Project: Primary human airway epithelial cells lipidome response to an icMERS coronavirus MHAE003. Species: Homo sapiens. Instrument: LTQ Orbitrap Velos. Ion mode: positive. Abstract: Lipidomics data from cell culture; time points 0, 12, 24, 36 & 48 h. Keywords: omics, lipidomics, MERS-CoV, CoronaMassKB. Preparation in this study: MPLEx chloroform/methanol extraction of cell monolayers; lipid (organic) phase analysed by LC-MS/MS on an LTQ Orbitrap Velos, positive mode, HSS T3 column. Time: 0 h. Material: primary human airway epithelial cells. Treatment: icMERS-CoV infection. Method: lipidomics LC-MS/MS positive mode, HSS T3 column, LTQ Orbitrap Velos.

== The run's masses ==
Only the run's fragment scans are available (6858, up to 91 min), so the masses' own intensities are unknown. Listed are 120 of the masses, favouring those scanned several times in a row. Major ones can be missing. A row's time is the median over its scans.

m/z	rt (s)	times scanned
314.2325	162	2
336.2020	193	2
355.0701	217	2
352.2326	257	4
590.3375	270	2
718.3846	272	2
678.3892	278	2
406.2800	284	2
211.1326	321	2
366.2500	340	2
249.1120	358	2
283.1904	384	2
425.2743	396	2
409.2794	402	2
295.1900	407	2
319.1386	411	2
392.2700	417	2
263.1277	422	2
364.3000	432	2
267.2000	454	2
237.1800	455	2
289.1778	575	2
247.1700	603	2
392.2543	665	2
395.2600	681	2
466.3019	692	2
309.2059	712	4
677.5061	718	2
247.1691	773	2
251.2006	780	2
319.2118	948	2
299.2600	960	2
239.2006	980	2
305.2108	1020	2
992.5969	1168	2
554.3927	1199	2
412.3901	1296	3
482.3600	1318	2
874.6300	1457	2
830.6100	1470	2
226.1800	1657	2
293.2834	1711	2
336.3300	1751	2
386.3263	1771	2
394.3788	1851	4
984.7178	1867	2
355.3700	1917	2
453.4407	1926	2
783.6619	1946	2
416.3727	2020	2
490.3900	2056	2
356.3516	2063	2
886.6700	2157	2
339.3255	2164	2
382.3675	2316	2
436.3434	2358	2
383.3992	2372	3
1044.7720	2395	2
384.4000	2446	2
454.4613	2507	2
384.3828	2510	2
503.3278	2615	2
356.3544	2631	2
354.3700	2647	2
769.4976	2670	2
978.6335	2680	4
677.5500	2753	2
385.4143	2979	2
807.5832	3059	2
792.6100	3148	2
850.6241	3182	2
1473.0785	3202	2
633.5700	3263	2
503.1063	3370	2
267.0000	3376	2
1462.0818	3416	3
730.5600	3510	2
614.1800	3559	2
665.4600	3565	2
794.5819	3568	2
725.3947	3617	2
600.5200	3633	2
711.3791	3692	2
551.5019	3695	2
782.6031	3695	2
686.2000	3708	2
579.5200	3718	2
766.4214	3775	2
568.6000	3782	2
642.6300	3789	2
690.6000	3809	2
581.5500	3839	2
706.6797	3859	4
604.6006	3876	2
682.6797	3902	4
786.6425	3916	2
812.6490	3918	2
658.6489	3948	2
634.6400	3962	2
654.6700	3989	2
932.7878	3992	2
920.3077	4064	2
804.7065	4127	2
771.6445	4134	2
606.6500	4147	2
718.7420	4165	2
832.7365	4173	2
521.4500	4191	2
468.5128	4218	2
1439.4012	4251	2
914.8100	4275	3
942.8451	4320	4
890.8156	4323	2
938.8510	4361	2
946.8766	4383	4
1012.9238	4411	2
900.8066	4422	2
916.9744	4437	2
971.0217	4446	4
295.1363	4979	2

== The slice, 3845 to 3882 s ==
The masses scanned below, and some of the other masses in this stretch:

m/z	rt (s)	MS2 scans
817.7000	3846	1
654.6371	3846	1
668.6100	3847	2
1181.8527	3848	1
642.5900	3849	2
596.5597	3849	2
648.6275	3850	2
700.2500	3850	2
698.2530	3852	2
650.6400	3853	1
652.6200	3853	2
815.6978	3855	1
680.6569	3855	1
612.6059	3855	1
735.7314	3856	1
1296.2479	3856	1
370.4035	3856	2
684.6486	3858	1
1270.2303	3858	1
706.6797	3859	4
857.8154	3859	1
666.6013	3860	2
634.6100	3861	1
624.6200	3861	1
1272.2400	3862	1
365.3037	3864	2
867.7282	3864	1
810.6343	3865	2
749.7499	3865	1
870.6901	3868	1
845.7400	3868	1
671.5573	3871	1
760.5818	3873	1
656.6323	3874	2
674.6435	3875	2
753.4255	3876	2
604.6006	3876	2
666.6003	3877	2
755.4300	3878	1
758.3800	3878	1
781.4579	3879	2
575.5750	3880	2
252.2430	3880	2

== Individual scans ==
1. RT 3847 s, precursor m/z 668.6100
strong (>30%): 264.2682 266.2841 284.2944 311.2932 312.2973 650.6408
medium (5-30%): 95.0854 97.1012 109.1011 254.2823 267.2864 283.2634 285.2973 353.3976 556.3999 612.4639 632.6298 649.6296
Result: Fragments with one fitting formula: 109.1011 C8H13+, 97.1012 C7H13+, 95.0854 C7H11+.

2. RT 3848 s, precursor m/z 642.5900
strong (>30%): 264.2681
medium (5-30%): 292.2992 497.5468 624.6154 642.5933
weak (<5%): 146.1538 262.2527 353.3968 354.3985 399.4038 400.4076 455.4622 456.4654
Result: Tentative formulas, best first: C41H76N3O2+ 0.13.

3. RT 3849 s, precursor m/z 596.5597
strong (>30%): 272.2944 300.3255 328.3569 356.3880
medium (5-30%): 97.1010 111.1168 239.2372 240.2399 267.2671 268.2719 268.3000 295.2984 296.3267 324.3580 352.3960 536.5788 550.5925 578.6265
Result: Ion formula probably C37H74NO4+. Estimated probability 0.83.
Peaks: m/z 97.1010 C7H13+; m/z 111.1168 C8H15+; m/z 239.2372 C16H31O+; m/z 267.2671 C18H35O+; m/z 268.3000 C18H38N+; m/z 272.2944 C17H38NO+; m/z 295.2984 C20H39O+; m/z 300.3255 C19H42NO+; m/z 328.3569 C21H46NO+; m/z 356.3880 C23H50NO+

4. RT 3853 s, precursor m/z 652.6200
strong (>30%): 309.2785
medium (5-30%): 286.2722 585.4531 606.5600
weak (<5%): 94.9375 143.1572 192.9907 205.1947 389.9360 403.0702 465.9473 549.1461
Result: Tentative formulas, best first: C41H82NO4+ 0.41.

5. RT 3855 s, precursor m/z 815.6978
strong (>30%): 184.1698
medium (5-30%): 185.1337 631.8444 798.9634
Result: Ion formula C47H96N2O6P+; adduct and structure open. Estimated probability 0.91.
Peaks: m/z 184.1698 C11H22NO+

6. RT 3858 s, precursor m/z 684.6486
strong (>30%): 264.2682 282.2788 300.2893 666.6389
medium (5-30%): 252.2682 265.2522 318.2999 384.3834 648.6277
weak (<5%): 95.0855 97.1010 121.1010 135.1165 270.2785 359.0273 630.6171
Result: Likely formula C42H85NO5 ([M+H]+, ion C42H86NO5+). Estimated probability 0.99.
Peaks: m/z 252.2682 C17H34N+; m/z 264.2682 C18H34N+; m/z 265.2522 C18H33O+; m/z 282.2788 C18H36NO+; m/z 300.2893 C18H38NO2+; m/z 318.2999 C18H40NO3+; m/z 384.3834 C24H50NO2+; m/z 630.6171 C42H80NO2+; m/z 648.6277 C42H82NO3+; m/z 666.6389 C42H84NO4+

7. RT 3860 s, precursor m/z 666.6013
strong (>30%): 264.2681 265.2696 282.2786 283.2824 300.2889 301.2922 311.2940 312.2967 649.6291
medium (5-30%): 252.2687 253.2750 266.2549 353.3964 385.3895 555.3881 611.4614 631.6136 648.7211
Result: Ion formula C41H80NO5+; adduct and structure open.

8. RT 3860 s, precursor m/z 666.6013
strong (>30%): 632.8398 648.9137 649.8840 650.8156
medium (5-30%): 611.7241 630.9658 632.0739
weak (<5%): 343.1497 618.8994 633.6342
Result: Ion formula C41H80NO5+; adduct and structure open. A better scan would help confirm this. Some main peaks are unassigned, so the spectrum may be mixed.

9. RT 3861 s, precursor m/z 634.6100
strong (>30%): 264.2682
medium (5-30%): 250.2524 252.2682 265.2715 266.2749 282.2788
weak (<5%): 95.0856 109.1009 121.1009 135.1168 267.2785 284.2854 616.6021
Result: Fragments are those of a ceramide. Mass fits Cer 18:1;O2/23:1, C41H79NO3, as [M+H]+.
Peaks: m/z 250.2524 C17H32N+; m/z 252.2682 C17H34N+; m/z 264.2682 C18H34N+; m/z 282.2788 C18H36NO+; m/z 616.6021 C41H78NO2+

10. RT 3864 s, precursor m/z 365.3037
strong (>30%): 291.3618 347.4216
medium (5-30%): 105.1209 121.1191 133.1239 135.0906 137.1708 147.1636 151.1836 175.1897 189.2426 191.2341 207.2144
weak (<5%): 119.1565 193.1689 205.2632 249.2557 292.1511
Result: Ion formula C23H41O3+; adduct and structure open. A better scan would help confirm this. Some main peaks are unassigned, so the spectrum may be mixed.

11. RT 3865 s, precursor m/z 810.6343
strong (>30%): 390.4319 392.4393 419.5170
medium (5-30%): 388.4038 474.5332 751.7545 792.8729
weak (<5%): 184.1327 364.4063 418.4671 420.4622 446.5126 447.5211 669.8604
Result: Ion formula C47H89NO7P+; adduct and structure open. A better scan would help confirm this. Some main peaks are unassigned, so the spectrum may be mixed.

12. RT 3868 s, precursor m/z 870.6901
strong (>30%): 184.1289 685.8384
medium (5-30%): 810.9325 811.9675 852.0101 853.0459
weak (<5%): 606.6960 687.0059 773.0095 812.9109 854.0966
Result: Ion formula probably C50H97NO8P+. A better scan would help confirm this. Some main peaks are unassigned, so the spectrum may be mixed.

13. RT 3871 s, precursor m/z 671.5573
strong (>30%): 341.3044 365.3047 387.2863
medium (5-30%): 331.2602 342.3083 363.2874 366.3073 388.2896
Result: Ion formula probably C41H76NaO5+.
Peaks: m/z 331.2602 C20H36NaO2+; m/z 341.3044 C21H41O3+; m/z 365.3047 C23H41O3+; m/z 387.2863 C23H40NaO3+

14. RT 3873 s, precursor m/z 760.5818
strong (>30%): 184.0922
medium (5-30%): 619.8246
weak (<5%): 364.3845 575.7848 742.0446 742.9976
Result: Ion formula probably C42H83NO8P+. A better scan would help confirm this. Some main peaks are unassigned, so the spectrum may be mixed.

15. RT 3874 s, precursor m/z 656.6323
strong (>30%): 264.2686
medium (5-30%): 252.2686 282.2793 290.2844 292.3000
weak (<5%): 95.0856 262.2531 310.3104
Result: Ion formula probably C44H82NO2+. Estimated probability 0.83.
Peaks: m/z 252.2686 C17H34N+; m/z 264.2686 C18H34N+; m/z 282.2793 C18H36NO+; m/z 290.2844 C20H36N+; m/z 292.3000 C20H38N+

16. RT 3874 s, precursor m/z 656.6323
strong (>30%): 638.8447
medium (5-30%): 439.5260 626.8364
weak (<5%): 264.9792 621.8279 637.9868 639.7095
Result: Ion formula probably C44H82NO2+. A better scan would help confirm this. Some main peaks are unassigned, so the spectrum may be mixed.

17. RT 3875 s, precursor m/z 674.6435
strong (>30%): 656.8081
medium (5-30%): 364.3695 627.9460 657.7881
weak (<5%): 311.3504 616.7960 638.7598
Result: Reads as inorganic or metal-containing ion. Estimated probability 0.65.

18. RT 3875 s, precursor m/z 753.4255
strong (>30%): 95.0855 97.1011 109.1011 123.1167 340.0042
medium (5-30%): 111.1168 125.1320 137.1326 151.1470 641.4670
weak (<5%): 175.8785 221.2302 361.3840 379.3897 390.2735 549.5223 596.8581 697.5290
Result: Fragments with one fitting formula: 137.1326 C10H17+, 125.1320 C9H17+, 123.1167 C9H15+, 111.1168 C8H15+, 109.1011 C8H13+, 97.1011 C7H13+, 95.0855 C7H11+.

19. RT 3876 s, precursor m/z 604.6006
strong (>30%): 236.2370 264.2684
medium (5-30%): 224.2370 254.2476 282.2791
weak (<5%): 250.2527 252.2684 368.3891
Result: Cer 40:1;O2, C40H79NO3, [M+H-H2O]+; ceramide by its class-specific fragments.
Peaks: m/z 224.2370 C15H30N+; m/z 236.2370 C16H30N+; m/z 252.2684 C17H34N+; m/z 254.2476 C16H32NO+; m/z 264.2684 C18H34N+; m/z 282.2791 C18H36NO+

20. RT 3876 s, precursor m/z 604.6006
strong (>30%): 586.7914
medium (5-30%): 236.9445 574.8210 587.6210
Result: Reads as inorganic or metal-containing ion. Estimated probability 0.65.

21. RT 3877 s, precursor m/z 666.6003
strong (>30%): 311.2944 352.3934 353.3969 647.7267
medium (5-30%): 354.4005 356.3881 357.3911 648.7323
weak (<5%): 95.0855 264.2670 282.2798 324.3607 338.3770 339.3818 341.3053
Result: Ion formula probably C41H80NO5+.

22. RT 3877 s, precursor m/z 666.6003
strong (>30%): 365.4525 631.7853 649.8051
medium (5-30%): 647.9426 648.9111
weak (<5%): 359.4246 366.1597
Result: Reads as inorganic or metal-containing ion. Estimated probability 0.80.

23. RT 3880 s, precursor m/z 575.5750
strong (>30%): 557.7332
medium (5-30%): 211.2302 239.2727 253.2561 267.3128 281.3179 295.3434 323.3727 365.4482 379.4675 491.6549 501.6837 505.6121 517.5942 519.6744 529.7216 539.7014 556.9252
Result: Ion formula C39H75O2+; adduct and structure open. This ion alone may not settle the call. Some main peaks are unassigned, so the spectrum may be mixed.

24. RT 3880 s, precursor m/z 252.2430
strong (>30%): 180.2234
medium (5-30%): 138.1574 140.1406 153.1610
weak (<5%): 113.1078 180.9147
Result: Ion formula C15H30N3+; adduct and structure open. A better scan would help confirm this. Some main peaks are unassigned, so the spectrum may be mixed.

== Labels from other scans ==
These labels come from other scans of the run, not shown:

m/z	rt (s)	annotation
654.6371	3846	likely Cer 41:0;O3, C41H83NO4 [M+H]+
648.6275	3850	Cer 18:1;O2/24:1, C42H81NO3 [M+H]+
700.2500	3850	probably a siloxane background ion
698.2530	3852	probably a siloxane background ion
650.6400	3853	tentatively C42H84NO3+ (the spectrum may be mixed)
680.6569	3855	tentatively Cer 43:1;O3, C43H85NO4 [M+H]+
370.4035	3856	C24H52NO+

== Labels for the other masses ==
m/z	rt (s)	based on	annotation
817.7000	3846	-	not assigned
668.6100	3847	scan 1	not assigned
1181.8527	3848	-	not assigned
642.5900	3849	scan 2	not assigned
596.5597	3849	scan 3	tentatively C37H74NO4+
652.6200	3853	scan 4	not assigned
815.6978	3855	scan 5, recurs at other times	C47H96N2O6P+ (perhaps background, or a peak's tail)
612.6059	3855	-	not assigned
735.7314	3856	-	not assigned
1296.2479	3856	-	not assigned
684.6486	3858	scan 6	probably C42H85NO5 [M+H]+
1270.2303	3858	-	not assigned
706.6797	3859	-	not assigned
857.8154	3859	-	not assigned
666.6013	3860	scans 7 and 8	probably C41H80NO5+
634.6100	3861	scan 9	Cer 18:1;O2/23:1, C41H79NO3 [M+H]+
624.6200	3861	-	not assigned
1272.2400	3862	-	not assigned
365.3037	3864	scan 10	probably C23H41O3+ (the spectrum may be mixed)
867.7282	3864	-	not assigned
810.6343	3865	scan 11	probably C47H89NO7P+ (the spectrum may be mixed)
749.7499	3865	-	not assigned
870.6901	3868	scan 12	tentatively C50H97NO8P+ (the spectrum may be mixed)
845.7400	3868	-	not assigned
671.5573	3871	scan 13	tentatively C41H76NaO5+
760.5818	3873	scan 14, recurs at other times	tentatively C42H83NO8P+ (the spectrum may be mixed) (perhaps background, or a peak's tail)
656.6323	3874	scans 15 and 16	tentatively C44H82NO2+
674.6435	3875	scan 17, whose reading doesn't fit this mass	not assigned
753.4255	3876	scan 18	not assigned
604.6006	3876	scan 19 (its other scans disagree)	Cer 40:1;O2, C40H79NO3 [M+H-H2O]+
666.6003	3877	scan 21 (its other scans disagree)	tentatively C41H80NO5+
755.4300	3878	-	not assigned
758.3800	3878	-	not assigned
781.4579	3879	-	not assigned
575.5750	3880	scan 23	probably C39H75O2+ (the spectrum may be mixed)
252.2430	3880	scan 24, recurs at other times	probably C15H30N3+ (the spectrum may be mixed) (perhaps background, or a peak's tail)